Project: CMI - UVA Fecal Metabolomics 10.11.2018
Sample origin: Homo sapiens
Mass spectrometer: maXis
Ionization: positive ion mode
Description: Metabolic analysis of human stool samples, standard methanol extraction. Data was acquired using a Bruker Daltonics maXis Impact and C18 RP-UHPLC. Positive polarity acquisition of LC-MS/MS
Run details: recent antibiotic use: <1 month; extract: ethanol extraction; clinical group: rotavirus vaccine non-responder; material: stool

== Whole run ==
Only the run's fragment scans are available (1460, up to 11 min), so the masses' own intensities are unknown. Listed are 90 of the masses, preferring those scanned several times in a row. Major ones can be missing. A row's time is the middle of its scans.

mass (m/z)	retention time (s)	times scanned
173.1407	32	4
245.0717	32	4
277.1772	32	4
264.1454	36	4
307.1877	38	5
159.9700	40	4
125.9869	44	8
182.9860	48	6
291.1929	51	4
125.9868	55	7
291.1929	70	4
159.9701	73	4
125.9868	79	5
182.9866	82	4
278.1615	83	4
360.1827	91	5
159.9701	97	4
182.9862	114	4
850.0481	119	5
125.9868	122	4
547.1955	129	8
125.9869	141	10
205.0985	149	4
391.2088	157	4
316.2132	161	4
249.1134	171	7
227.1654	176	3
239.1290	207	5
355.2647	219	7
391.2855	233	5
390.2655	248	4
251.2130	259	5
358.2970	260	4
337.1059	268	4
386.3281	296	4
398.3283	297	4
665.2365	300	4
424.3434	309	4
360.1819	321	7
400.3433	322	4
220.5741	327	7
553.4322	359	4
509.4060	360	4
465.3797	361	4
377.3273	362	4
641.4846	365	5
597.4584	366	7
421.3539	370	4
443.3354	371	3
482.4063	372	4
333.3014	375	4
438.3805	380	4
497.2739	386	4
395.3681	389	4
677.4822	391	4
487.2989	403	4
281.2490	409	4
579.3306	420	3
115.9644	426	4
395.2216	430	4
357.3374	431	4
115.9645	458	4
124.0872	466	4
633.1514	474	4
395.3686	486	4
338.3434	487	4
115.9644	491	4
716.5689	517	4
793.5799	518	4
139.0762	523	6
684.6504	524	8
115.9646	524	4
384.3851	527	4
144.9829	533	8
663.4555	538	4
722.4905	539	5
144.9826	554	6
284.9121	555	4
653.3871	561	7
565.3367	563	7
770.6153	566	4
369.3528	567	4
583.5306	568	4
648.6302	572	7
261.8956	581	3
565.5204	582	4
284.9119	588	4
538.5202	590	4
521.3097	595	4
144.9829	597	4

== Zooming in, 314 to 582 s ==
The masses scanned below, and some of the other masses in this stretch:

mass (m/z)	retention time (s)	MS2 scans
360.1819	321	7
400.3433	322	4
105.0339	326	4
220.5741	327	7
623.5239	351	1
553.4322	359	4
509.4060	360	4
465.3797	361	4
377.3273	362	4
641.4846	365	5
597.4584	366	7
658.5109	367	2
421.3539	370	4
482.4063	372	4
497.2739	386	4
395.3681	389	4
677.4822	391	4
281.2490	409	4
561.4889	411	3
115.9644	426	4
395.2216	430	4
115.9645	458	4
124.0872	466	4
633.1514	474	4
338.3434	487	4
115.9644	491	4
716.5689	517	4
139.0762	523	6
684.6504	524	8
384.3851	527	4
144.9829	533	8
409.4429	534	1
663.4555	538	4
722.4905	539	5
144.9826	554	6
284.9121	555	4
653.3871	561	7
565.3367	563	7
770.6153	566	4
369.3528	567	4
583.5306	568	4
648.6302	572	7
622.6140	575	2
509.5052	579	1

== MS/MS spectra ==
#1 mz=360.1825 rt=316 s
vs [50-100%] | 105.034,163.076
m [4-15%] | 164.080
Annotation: [M+NH4]+ of C20H22O5; probably Di(propylene glycol) dibenzoate, CC(COCC(C)OC(=O)c1ccccc1)OC(=O)c1ccccc1 or a near isomer. Class: Benzene and substituted derivatives.
Peaks: 105.034 C7H5O+; 163.076 C10H11O2+
Structure candidates for C20H22O5 [M+NH4]+, most likely first: Di(propylene glycol) dibenzoate, CC(COCC(C)OC(=O)c1ccccc1)OC(=O)c1ccccc1: 0.31; 2-(2-benzoyloxypropoxy)propyl benzoate, CC(COC(=O)c1ccccc1)OCC(C)OC(=O)c1ccccc1: 0.14; 2-(1-benzoyloxypropan-2-yloxy)propyl benzoate, CC(COC(=O)c1ccccc1)OC(C)COC(=O)c1ccccc1: 0.06; 3-(3-benzoyloxypropoxy)propyl benzoate, O=C(OCCCOCCCOC(=O)c1ccccc1)c1ccccc1: 0.04; something else: 0.45

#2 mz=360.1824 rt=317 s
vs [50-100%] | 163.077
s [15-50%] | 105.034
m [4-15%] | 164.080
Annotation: Ion formula C20H26NO5+; adduct and structure open. A better scan would help confirm this.
Peaks: 105.034 C7H5O+; 163.077 C10H11O2+

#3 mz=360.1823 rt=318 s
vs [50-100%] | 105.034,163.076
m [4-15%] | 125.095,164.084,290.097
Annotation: [M+NH4]+ of C20H22O5; probably Di(propylene glycol) dibenzoate, CC(COCC(C)OC(=O)c1ccccc1)OC(=O)c1ccccc1 or a near isomer. Class: Benzene and substituted derivatives.
Peaks: 105.034 C7H5O+; 163.076 C10H11O2+; 164.084 C10H12O2+•
Structure candidates for C20H22O5 [M+NH4]+, most likely first: Di(propylene glycol) dibenzoate, CC(COCC(C)OC(=O)c1ccccc1)OC(=O)c1ccccc1: 0.30; 2-(2-benzoyloxypropoxy)propyl benzoate, CC(COC(=O)c1ccccc1)OCC(C)OC(=O)c1ccccc1: 0.14; 2-(1-benzoyloxypropan-2-yloxy)propyl benzoate, CC(COC(=O)c1ccccc1)OC(C)COC(=O)c1ccccc1: 0.06; 3-(3-benzoyloxypropoxy)propyl benzoate, O=C(OCCCOCCCOC(=O)c1ccccc1)c1ccccc1: 0.04; something else: 0.46

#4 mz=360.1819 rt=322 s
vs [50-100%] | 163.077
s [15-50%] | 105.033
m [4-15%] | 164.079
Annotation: [M+NH4]+ of C20H22O5; probably Di(propylene glycol) dibenzoate, CC(COCC(C)OC(=O)c1ccccc1)OC(=O)c1ccccc1 or a near isomer.
Peaks: 105.033 C7H5O+; 163.077 C10H11O2+
Structure candidates for C20H22O5 [M+NH4]+, most likely first: Di(propylene glycol) dibenzoate, CC(COCC(C)OC(=O)c1ccccc1)OC(=O)c1ccccc1: 0.31; 2-(2-benzoyloxypropoxy)propyl benzoate, CC(COC(=O)c1ccccc1)OCC(C)OC(=O)c1ccccc1: 0.14; 2-(1-benzoyloxypropan-2-yloxy)propyl benzoate, CC(COC(=O)c1ccccc1)OC(C)COC(=O)c1ccccc1: 0.06; 3-(3-benzoyloxypropoxy)propyl benzoate, O=C(OCCCOCCCOC(=O)c1ccccc1)c1ccccc1: 0.04; something else: 0.45

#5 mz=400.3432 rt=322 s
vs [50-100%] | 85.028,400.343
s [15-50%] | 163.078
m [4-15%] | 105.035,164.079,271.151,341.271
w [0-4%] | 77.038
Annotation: Ion formula C23H46NO4+; adduct and structure open. Class: Fatty Acyls. A better scan would help confirm this.
Peaks: 77.038 C6H5+; 85.028 C4H5O2+; 341.271 C20H37O4+; 400.343 precursor

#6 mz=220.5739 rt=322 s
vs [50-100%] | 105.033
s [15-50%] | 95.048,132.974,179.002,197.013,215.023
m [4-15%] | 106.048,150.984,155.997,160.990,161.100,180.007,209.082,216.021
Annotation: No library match. No confident formula.

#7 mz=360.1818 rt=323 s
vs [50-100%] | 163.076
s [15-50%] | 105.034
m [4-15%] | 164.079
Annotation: [M+NH4]+ of C20H22O5; probably Di(propylene glycol) dibenzoate, CC(COCC(C)OC(=O)c1ccccc1)OC(=O)c1ccccc1 or a near isomer. Class: Benzene and substituted derivatives.
Peaks: 105.034 C7H5O+; 163.076 C10H11O2+
Structure candidates for C20H22O5 [M+NH4]+, most likely first: Di(propylene glycol) dibenzoate, CC(COCC(C)OC(=O)c1ccccc1)OC(=O)c1ccccc1: 0.31; 2-(2-benzoyloxypropoxy)propyl benzoate, CC(COC(=O)c1ccccc1)OCC(C)OC(=O)c1ccccc1: 0.14; 2-(1-benzoyloxypropan-2-yloxy)propyl benzoate, CC(COC(=O)c1ccccc1)OC(C)COC(=O)c1ccccc1: 0.06; 3-(3-benzoyloxypropoxy)propyl benzoate, O=C(OCCCOCCCOC(=O)c1ccccc1)c1ccccc1: 0.04; something else: 0.45

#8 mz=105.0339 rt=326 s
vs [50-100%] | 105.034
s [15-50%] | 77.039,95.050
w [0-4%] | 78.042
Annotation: Ion formula C7H5O+; adduct and structure open. A better scan would help confirm this.
Peaks: 77.039 C6H5+; 105.034 precursor
Structure candidates for C7H4O [M+H]+, most likely first: bicyclo[3.1.0]hexa-1,3,5-triene-2-carbaldehyde, O=Cc1ccc2cc1-2: 0.11; bicyclo[2.2.1]hepta-1(6),3,5-trien-2-one, O=C1C=C2C=C=C1C2: 0.06; hept-1-en-3,5-diyn-1-one, CC#CC#CC=C=O: 0.05; something else: 0.78

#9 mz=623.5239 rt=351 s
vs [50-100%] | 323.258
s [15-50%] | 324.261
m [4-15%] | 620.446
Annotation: Ion formula C36H72NaO6+; adduct and structure open.

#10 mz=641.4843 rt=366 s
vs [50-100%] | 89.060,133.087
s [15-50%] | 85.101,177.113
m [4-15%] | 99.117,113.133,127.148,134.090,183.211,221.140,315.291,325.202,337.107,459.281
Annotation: Tentatively C13-Alcohol-10-ethoxylate, CCCCCCCCCCCCCOCCOCCOCCOCCOCCOCCOCCOCCOCCOCCO or a related isomer (C33H68O11, [M+H]+). Class: Organooxygen compounds.
Peaks: 85.101 C6H13+; 89.060 C4H9O2+; 99.117 C7H15+; 113.133 C8H17+; 127.148 C9H19+; 133.087 C6H13O3+; 177.113 C8H17O4+; 183.211 C13H27+; 221.140 C10H21O5+; 315.291 C19H39O3+; 325.202 C18H29O5+; 459.281 C20H43O11+
Structure candidates for C33H68O11 [M+H]+, most likely first: C13-Alcohol-10-ethoxylate, CCCCCCCCCCCCCOCCOCCOCCOCCOCCOCCOCCOCCOCCOCCO: 0.34; CC(C)CCCCCCCCCCOCCOCCOCCOCCOCCOCCOCCOCCOCCOCCO: 0.03; something else: 0.63

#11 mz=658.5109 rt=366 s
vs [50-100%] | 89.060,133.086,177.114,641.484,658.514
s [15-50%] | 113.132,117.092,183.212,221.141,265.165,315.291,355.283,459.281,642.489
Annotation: Comes out with scan 10, and together they fit one molecule, C33H68O11, as [M+H]+ there and [M+NH4]+ here. So this ion is probably C33H72NO11+.
Peaks: 89.060 C4H9O2+; 113.132 C8H17+; 117.092 C6H13O2+; 133.086 C6H13O3+; 183.212 C13H27+; 221.141 C13H19NO2+•; 265.165 C12H25O6+; 315.291 C19H39O3+; 459.281 C20H43O11+; 641.484 C33H69O11+; 658.514 precursor

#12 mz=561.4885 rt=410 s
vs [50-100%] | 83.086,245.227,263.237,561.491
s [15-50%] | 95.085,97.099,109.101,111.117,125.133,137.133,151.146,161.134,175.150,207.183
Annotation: Ion formula C36H65O4+; adduct and structure open.
Peaks: 83.086 C6H11+; 95.085 C7H11+; 109.101 C8H13+; 111.117 C8H15+; 125.133 C9H17+; 137.133 C10H17+; 161.134 C12H17+; 245.227 C18H29+; 263.237 C18H31O+; 561.491 precursor

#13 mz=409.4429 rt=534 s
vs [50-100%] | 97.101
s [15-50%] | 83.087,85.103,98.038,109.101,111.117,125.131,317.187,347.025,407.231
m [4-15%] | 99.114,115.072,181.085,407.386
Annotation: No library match. Tentative formulas, best first: C28H57O+, score 0.32. Small ions: 111.117 C8H15+, 109.101 C8H13+, 97.101 C7H13+, 83.087 C6H11+.

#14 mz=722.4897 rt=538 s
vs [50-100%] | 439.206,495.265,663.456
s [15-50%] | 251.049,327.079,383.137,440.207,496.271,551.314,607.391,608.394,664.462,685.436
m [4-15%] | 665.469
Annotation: Ion formula probably C44H69NO5P+.
Peaks: 327.079 C18H16O4P+; 439.206 C26H32O4P+; 495.265 C30H40O4P+; 607.391 C38H56O4P+; 663.456 C42H64O4P+; 664.462 C42H65O4P+•; 665.469 C42H66O4P+

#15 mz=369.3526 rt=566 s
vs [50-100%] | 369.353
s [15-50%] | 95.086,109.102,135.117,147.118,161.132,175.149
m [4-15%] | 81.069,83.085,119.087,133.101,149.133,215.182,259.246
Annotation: Ion formula C27H45+; adduct and structure open. Class: Steroids and steroid derivatives.
Peaks: 81.069 C6H9+; 83.085 C6H11+; 95.086 C7H11+; 109.102 C8H13+; 119.087 C9H11+; 133.101 C10H13+; 135.117 C10H15+; 147.118 C11H15+; 149.133 C11H17+; 161.132 C12H17+; 175.149 C13H19+; 369.353 precursor

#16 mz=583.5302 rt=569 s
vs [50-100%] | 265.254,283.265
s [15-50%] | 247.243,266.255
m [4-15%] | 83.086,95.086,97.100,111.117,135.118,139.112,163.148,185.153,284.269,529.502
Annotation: Likely formula C36H70O5 ([M+H]+, ion C36H71O5+). Class: Fatty Acyls.
Peaks: 83.086 C6H11+; 95.086 C7H11+; 111.117 C8H15+; 135.118 C10H15+; 139.112 C9H15O+; 163.148 C12H19+; 247.243 C18H31+; 265.254 C18H33O+; 283.265 C18H35O2+; 529.502 C36H65O2+
Structure candidates for C36H70O5 [M+H]+, most likely first: 12-(12-hydroxyoctadecanoyloxy)octadecanoic acid, CCCCCCC(O)CCCCCCCCCCC(=O)OC(CCCCCC)CCCCCCCCCCC(=O)O: 0.13; 12-(7-hydroxyoctadecanoyloxy)octadecanoic acid, CCCCCCCCCCCC(O)CCCCCC(=O)OC(CCCCCC)CCCCCCCCCCC(=O)O: 0.06; something else: 0.81

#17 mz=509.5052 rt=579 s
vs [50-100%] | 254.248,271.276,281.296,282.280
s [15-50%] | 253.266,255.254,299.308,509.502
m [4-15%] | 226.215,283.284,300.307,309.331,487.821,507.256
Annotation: Likely formula C32H64N2O2 ([M+H]+, ion C32H65N2O2+). Class: Fatty Acyls.
Peaks: 254.248 C16H32NO+; 271.276 C16H35N2O+; 281.296 C18H37N2+; 282.280 C18H36NO+; 299.308 C18H39N2O+; 509.502 precursor
Structure candidates for C32H64N2O2 [M+H]+, most likely first: N-[2-(tetradecanoylamino)ethyl]hexadecanamide, CCCCCCCCCCCCCCCC(=O)NCCNC(=O)CCCCCCCCCCCCC: 0.50; something else: 0.50

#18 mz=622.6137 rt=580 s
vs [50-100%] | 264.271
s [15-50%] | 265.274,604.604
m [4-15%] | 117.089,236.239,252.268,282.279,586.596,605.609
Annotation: The fragments point to ceramide: Cer 18:1;O2/22:0, C40H79NO3, [M+H]+.
Peaks: 236.239 C16H30N+; 264.271 C18H34N+; 282.279 C18H36NO+; 586.596 C40H76NO+; 604.604 C40H78NO2+

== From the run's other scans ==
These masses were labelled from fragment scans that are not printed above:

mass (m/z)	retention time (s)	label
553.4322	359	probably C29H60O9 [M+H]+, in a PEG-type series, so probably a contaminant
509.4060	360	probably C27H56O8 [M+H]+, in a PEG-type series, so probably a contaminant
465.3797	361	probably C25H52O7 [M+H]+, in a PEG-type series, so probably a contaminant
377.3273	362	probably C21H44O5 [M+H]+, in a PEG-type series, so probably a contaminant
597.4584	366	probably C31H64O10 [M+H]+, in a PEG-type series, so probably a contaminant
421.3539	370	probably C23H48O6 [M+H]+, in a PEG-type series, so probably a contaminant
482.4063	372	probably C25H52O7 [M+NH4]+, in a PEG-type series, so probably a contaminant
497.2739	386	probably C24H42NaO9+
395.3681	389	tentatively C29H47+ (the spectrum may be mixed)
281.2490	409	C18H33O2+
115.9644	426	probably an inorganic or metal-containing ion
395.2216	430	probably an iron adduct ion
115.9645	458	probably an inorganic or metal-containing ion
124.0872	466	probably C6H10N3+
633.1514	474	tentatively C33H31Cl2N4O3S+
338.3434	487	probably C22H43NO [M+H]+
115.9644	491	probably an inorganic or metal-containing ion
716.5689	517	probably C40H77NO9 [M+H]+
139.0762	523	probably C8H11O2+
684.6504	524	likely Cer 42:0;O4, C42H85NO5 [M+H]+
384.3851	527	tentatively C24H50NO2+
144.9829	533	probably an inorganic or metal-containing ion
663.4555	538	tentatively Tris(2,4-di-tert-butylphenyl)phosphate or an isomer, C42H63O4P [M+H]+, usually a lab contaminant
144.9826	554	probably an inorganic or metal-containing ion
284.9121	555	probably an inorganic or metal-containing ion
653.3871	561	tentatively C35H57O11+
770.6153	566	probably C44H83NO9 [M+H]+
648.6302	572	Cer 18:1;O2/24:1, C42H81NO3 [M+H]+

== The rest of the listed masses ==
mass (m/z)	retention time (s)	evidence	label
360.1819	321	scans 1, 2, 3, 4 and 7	likely Di(propylene glycol) dibenzoate or an isomer, C20H22O5 [M+NH4]+, usually a lab contaminant
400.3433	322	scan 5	probably C23H46NO4+
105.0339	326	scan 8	probably C7H5O+
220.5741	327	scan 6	unassigned
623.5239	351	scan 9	C36H72NaO6+
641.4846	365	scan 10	tentatively C13-Alcohol-10-ethoxylate or an isomer, C33H68O11 [M+H]+, usually a lab contaminant
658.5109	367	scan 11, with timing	probably [M+NH4]+ of the molecule that gives 641.4846 (tentatively C13-Alcohol-10-ethoxylate or an isomer), usually a lab contaminant
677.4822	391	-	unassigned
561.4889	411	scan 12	C36H65O4+
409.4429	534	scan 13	unassigned
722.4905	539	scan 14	tentatively C44H69NO5P+
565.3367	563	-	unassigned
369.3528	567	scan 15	C27H45+
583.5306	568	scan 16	probably C36H70O5 [M+H]+
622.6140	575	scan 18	Cer 18:1;O2/22:0, C40H79NO3 [M+H]+
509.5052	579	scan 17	probably C32H64N2O2 [M+H]+

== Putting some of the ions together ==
- At 365 s, 2 masses probably come from one molecule, tentatively C13-Alcohol-10-ethoxylate or an isomer (C33H68O11), usually a lab contaminant: 641.4846 [M+H]+ and 658.5109 [M+NH4]+.